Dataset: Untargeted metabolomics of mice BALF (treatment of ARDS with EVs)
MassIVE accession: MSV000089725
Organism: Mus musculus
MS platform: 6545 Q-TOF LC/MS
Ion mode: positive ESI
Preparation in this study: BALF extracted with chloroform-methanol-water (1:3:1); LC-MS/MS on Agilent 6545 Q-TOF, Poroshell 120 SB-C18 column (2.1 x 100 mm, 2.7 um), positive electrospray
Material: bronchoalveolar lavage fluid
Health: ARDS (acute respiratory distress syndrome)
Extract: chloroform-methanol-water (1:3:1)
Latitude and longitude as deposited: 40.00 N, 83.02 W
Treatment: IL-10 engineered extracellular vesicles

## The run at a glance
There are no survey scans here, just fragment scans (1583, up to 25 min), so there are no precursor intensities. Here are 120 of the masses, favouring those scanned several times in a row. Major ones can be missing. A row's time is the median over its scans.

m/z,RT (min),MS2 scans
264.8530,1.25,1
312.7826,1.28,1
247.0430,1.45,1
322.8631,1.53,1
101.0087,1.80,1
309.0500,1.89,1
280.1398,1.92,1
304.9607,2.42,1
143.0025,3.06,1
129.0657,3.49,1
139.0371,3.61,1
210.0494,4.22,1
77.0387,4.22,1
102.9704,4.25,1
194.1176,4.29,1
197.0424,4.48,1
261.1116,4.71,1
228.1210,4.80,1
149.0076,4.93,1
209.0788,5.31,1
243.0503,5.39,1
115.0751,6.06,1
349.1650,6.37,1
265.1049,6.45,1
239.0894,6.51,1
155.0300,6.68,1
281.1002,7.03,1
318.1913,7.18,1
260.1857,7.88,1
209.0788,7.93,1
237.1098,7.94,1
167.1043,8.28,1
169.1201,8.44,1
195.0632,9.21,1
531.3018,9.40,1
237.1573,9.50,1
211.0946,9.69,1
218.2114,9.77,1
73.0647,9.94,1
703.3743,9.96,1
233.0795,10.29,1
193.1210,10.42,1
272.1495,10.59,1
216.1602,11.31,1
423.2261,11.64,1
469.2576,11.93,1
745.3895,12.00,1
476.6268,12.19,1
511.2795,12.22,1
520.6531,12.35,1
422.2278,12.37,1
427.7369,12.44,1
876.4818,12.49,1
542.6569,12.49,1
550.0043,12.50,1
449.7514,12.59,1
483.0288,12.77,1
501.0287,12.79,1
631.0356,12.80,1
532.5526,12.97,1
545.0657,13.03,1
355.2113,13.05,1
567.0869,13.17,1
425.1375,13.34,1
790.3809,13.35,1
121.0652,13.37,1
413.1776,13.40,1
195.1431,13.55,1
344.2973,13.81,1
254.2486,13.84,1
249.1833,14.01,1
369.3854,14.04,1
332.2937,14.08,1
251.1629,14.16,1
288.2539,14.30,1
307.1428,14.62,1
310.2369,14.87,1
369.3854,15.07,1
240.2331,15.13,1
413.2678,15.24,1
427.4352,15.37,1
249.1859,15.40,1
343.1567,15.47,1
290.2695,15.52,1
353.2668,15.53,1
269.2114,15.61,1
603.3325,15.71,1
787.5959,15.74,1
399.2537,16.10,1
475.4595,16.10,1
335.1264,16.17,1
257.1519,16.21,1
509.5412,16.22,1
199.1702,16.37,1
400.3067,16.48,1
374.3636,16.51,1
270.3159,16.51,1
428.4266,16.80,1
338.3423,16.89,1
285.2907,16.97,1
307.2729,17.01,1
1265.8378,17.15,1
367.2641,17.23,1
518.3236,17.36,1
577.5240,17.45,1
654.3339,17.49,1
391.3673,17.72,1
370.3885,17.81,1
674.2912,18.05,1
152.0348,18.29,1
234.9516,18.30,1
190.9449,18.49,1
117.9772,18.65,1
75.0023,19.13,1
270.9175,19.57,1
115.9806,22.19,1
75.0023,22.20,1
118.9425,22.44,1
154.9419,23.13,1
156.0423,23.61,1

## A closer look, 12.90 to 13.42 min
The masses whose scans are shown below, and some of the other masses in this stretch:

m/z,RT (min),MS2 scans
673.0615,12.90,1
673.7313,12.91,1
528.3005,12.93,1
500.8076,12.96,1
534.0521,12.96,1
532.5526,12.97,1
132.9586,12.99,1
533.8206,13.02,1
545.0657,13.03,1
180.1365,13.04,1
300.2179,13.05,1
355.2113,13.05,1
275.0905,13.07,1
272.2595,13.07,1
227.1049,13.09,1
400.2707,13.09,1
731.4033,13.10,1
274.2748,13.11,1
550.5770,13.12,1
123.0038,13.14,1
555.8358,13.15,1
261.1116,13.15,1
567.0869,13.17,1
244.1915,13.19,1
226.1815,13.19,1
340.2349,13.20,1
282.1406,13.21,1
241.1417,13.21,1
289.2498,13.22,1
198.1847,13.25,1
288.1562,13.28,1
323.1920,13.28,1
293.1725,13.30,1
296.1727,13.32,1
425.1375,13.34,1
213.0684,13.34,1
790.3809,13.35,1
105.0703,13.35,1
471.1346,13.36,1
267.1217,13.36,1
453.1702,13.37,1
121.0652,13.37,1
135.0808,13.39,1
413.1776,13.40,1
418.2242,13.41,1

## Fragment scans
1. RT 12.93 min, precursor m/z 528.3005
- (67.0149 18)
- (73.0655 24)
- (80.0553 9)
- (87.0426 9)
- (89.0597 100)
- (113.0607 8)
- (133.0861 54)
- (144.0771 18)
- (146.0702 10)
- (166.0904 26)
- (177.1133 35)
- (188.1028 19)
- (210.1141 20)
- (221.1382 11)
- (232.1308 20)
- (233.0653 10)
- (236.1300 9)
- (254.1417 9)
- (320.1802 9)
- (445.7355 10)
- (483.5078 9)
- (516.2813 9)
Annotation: Formula: undetermined. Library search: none.

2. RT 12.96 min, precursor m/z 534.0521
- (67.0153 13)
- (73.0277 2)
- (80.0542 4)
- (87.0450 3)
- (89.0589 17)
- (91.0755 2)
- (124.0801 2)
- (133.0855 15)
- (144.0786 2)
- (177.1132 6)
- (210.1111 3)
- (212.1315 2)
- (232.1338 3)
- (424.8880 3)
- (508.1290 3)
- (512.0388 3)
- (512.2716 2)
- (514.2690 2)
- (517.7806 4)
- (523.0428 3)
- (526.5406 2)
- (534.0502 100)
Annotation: Formula: undetermined. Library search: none.

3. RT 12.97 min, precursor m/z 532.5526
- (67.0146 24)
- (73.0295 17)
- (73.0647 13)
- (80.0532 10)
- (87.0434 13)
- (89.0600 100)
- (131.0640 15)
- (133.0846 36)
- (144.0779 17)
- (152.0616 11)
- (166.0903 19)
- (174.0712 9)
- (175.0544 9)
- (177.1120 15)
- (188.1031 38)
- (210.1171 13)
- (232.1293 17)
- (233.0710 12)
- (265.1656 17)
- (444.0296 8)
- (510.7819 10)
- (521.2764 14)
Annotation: Formula: undetermined. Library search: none.

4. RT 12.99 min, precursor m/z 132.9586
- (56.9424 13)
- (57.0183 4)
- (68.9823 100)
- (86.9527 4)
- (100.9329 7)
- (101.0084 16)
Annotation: Likely inorganic or metal-containing ion.

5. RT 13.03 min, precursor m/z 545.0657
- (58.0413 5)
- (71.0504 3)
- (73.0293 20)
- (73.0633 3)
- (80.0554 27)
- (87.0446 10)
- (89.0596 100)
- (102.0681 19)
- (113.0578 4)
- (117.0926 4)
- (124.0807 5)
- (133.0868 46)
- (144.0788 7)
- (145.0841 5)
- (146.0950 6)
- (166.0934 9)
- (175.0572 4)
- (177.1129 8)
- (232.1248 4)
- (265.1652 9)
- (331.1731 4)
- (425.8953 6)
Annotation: Formula: undetermined. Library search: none.

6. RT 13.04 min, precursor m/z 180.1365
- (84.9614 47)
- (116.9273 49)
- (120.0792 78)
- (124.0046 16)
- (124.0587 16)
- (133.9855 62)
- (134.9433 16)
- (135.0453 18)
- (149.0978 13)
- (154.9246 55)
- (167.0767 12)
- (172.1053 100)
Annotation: Ion formula C9H19NNaO+; adduct and structure open. Another ion of the same compound would help confirm this. Much of the strong signal is not assigned to this ion.

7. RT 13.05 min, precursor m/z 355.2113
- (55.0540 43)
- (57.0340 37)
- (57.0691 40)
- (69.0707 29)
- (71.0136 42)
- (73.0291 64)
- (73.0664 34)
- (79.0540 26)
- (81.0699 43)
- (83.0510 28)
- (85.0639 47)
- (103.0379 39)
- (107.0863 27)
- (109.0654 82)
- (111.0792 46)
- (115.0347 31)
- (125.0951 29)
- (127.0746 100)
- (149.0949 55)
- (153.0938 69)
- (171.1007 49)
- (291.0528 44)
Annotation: Formula: undetermined. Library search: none.

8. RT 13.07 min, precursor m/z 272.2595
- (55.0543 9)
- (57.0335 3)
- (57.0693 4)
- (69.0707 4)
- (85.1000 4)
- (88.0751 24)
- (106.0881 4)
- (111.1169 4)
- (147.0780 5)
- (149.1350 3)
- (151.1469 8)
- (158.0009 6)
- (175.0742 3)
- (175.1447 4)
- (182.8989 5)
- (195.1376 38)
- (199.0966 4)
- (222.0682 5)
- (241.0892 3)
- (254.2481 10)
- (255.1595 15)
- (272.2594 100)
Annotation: Ion C16H34NO2+, likely [M+H]+ of C16H33NO2; structure open.

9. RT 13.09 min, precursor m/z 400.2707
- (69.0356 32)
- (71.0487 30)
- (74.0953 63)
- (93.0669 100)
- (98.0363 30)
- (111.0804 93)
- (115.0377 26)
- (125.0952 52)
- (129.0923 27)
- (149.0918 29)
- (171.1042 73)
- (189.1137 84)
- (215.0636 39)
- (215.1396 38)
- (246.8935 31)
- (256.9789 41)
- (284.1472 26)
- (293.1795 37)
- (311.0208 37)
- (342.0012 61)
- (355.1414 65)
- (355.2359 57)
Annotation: Formula: undetermined. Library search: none.

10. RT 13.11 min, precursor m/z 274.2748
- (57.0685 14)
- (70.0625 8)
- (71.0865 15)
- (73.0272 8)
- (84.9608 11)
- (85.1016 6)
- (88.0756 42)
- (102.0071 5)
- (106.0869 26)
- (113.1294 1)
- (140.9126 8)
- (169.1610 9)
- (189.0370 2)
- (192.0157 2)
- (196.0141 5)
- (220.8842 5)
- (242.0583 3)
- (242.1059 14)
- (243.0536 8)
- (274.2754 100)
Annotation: Ion formula C16H36NO2+; adduct and structure open.

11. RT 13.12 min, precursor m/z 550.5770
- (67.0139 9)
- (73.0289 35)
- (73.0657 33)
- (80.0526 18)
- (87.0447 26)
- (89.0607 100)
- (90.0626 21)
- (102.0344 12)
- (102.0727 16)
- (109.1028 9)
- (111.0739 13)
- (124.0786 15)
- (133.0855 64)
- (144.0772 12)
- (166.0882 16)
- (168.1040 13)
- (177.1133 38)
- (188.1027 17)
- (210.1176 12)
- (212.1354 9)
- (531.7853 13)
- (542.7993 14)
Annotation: Formula: undetermined. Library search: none.

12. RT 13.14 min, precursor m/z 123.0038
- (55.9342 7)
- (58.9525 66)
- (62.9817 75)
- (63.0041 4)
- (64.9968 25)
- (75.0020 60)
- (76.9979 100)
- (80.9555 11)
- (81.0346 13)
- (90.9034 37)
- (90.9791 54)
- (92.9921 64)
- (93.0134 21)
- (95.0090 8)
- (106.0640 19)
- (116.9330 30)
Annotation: Precursor loses CH2O to 92.9921, C3H6 to 80.9555, CH2O2 to 76.9979, C2H4O2 to 62.9817. Formula: undetermined. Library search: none.

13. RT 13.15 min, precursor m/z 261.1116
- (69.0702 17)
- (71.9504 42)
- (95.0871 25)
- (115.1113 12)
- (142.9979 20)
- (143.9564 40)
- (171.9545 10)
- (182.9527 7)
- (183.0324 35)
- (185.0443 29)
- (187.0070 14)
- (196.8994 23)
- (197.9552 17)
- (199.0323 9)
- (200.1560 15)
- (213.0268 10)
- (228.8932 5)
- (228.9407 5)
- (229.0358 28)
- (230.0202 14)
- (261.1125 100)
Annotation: Formula: undetermined. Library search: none.

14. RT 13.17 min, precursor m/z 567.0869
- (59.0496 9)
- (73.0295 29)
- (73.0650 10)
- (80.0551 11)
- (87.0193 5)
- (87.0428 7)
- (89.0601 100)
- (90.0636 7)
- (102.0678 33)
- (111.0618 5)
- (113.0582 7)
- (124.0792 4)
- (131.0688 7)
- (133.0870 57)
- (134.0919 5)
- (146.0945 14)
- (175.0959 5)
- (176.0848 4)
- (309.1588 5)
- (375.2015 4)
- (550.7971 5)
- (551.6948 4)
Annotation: Formula: undetermined. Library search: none.

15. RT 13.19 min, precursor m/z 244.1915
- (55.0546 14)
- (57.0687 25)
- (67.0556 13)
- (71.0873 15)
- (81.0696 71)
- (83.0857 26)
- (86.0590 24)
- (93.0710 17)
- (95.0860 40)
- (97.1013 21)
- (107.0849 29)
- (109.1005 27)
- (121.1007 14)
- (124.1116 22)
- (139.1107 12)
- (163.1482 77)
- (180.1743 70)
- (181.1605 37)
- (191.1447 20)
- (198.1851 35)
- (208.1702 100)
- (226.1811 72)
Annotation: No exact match. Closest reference: Brassylic acid, O=C(O)CCCCCCCCCCCC(=O)O ([M+H]+ 245.1747), shifted by -0.9840 (+HN -O). Formula C13H25NO3, [M+H]+. The link is tentative.
Fragment ions: m/z 226.1811 C13H24NO2+; m/z 208.1702 C13H22NO+; m/z 198.1851 C12H24NO+; m/z 191.1447 C13H19O+; m/z 181.1605 C12H21O+; m/z 180.1743 C12H22N+; m/z 163.1482 C12H19+; m/z 124.1116 C8H14N+; m/z 121.1007 C9H13+; m/z 109.1005 C8H13+; m/z 107.0849 C8H11+; m/z 97.1013 C7H13+; m/z 95.0860 C7H11+; m/z 93.0710 C7H9+; m/z 83.0857 C6H11+; m/z 81.0696 C6H9+; m/z 57.0687 C4H9+; m/z 55.0546 C4H7+

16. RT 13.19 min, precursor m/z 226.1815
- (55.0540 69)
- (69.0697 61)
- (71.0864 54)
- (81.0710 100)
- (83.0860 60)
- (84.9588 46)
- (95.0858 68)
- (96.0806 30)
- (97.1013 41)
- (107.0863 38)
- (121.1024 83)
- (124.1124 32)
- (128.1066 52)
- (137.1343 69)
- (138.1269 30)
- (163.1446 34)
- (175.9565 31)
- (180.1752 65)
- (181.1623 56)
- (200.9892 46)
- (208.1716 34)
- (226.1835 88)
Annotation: Comes out with scan 15, and the two masses fit one molecule, C13H25NO3, as [M+H]+ there and [M+H-H2O]+ here. From this scan alone: Precursor loses H2O to 208.1716, CH2O2 to 180.1752. Formula: undetermined. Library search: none.

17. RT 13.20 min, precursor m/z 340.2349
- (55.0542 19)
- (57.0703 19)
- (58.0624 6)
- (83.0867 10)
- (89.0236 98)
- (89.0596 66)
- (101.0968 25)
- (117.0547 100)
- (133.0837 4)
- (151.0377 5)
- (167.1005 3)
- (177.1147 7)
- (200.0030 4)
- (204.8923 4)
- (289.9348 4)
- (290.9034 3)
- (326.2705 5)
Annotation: Likely 2-[2-[2-(2-butoxyethoxy)ethoxy]ethoxy]ethyl ethyl carbonate, CCCCOCCOCCOCCOCCOC(=O)OCC (C15H30O7, [M+NH4]+). Likely class: Organic carbonic acids and derivatives.
Possible structures for C15H30O7 [M+NH4]+ (probability): 2-[2-[2-(2-butoxyethoxy)ethoxy]ethoxy]ethyl ethyl carbonate, CCCCOCCOCCOCCOCCOC(=O)OCC: 0.73; something else: 0.27
Fragment ions: m/z 117.0547 C5H9O3+ (piece *CCOC(=O)OCC); m/z 101.0968 C6H13O+ (piece *CCOCCCC); m/z 89.0596 C4H9O2+; m/z 89.0236 C3H5O3+; m/z 83.0867 C6H11+; m/z 57.0703 C4H9+ (piece *CCCC); m/z 55.0542 C4H7+

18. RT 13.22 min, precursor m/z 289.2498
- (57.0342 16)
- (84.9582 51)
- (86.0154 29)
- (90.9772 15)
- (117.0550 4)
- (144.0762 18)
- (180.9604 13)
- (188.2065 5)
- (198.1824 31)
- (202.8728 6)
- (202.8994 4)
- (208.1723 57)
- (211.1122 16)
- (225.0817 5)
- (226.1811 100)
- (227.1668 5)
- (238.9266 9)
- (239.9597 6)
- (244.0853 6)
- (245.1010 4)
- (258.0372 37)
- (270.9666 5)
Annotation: Formula: undetermined. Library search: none.

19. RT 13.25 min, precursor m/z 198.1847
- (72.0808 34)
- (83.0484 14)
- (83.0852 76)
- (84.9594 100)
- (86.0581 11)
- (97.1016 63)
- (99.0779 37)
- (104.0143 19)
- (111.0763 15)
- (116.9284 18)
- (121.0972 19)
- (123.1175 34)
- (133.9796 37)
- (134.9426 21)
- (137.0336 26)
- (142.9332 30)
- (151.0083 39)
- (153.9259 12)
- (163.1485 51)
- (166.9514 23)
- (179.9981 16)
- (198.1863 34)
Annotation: Ion formula C12H24NO+; adduct and structure open. A better scan would help confirm this. Much of the strong signal is not assigned to this ion.

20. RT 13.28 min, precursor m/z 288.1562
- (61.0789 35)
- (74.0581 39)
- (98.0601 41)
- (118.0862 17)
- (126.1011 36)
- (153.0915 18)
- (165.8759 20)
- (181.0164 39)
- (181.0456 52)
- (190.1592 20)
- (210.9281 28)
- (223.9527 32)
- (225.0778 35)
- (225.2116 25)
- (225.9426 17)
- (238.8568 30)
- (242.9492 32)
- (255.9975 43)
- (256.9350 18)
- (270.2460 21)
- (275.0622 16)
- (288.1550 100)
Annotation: Precursor loses C6H10O5 to 126.1011. Formula: undetermined. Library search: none.

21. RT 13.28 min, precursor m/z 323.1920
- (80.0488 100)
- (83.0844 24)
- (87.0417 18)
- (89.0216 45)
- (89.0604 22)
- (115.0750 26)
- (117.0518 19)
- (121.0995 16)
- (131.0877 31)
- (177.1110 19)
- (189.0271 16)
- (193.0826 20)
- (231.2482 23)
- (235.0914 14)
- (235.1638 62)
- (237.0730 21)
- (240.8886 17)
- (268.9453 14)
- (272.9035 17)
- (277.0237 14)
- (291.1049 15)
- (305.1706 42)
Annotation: Formula: undetermined. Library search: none.

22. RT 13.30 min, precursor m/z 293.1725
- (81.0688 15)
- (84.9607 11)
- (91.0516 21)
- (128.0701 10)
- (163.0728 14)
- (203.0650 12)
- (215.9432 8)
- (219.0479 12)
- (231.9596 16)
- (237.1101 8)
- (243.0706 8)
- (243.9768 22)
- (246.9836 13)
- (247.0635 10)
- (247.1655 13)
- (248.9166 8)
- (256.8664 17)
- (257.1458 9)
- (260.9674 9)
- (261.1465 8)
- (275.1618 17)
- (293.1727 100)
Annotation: Precursor loses H2O to 275.1618, CH4O to 261.1465, CH2O2 to 247.1655, C4H8 to 237.1101. Formula: undetermined. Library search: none.

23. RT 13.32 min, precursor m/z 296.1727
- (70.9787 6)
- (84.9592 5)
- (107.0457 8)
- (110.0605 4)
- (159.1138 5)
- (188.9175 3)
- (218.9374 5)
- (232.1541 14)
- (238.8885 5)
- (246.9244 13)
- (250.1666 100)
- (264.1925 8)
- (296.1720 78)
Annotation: Precursor loses CH2O2 to 250.1666. Ranked ion formulas (unconfirmed): C12H26NO7+, score 0.62. If right, neutral C12H25NO7, [M+H]+. If C12H26NO7+: fragment formulas: 250.1666 C11H24NO5+, 232.1541 C11H22NO4+. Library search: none.

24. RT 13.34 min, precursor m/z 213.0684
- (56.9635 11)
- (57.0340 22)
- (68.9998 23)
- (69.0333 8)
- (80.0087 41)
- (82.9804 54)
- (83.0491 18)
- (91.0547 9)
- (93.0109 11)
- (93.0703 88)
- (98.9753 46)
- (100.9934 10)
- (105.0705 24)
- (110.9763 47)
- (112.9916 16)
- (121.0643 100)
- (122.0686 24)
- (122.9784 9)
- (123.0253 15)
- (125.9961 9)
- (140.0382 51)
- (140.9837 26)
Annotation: Formula: undetermined. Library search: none.

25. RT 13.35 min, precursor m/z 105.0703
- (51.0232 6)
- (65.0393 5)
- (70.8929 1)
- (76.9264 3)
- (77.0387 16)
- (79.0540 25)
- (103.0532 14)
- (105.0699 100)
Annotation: Ion formula C8H9+; adduct and structure open.
Fragment ions: m/z 105.0699 C8H9+ precursor; m/z 79.0540 C6H7+; m/z 77.0387 C6H5+; m/z 65.0393 C5H5+; m/z 51.0232 C4H3+

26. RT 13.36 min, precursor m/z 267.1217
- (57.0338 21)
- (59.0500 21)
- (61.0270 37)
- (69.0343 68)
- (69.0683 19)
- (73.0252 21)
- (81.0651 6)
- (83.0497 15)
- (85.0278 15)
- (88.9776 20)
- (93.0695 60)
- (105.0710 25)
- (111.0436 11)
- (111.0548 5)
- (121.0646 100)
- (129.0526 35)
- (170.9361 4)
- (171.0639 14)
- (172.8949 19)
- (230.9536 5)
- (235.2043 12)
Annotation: Ion formula C14H19O5+; adduct and structure open.
Possible structures for C14H20O6 [M+H-H2O]+ (probability): Cc1ccc(C2OC(CO)C(O)C(C(O)CO)O2)cc1: 0.06; Cc1ccc(C2OCC(O)C(C(O)C(O)CO)O2)cc1: 0.06; something else: 0.88
Fragment ions: m/z 121.0646 C8H9O+; m/z 111.0436 C6H7O2+; m/z 105.0710 C8H9+; m/z 93.0695 C7H9+; m/z 85.0278 C4H5O2+; m/z 83.0497 C5H7O+; m/z 69.0343 C4H5O+; m/z 59.0500 C3H7O+; m/z 57.0338 C3H5O+

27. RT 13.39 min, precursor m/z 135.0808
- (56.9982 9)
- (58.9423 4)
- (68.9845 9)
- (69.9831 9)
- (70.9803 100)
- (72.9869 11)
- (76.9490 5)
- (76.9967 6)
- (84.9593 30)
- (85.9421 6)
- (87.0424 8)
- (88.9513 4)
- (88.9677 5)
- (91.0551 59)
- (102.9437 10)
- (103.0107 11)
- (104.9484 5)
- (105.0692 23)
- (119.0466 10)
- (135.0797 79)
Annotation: Ion formula probably C9H11O+. A better scan would help confirm this. Much of the strong signal is not assigned to this ion.

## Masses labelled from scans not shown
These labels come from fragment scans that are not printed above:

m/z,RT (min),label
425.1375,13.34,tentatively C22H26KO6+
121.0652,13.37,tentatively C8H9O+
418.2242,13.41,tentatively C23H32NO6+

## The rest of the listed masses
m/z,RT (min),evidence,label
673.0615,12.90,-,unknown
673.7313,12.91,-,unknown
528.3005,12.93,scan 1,unknown
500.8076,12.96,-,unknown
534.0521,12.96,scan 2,unknown
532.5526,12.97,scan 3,unknown
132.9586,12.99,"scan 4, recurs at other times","probably an inorganic or metal-containing ion (perhaps background, or a peak's tail)"
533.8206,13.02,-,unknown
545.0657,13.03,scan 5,unknown
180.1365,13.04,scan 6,probably C9H19NNaO+ (the spectrum may be mixed)
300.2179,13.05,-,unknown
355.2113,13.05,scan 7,unknown
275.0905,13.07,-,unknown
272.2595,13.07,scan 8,probably C16H33NO2 [M+H]+
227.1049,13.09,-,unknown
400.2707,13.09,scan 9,unknown
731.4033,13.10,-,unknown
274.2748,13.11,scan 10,probably C16H36NO2+
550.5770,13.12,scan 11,unknown
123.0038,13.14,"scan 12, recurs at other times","unknown (perhaps background, or a peak's tail)"
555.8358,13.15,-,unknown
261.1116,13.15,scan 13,unknown
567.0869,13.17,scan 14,unknown
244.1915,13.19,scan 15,probably C13H25NO3 [M+H]+
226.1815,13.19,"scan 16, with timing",probably [M+H-H2O]+ of the molecule that gives 244.1915 (C13H25NO3)
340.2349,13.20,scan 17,"likely 2-[2-[2-(2-butoxyethoxy)ethoxy]ethoxy]ethyl ethyl carbonate, C15H30O7 [M+NH4]+, usually a lab contaminant"
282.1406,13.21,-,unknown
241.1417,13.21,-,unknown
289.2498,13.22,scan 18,unknown
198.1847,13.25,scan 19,probably C12H24NO+ (the spectrum may be mixed)
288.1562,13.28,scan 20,unknown
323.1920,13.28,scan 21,unknown
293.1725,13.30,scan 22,unknown
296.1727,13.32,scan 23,unknown
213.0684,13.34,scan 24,unknown
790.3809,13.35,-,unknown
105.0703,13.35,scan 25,C8H9+
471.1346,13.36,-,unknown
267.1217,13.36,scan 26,C14H19O5+
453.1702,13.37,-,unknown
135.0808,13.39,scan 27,tentatively C9H11O+ (the spectrum may be mixed)
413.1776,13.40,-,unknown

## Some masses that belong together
- At 13.19 min, 2 masses probably come from one molecule, C13H25NO3: 244.1915 [M+H]+ and 226.1815 [M+H-H2O]+.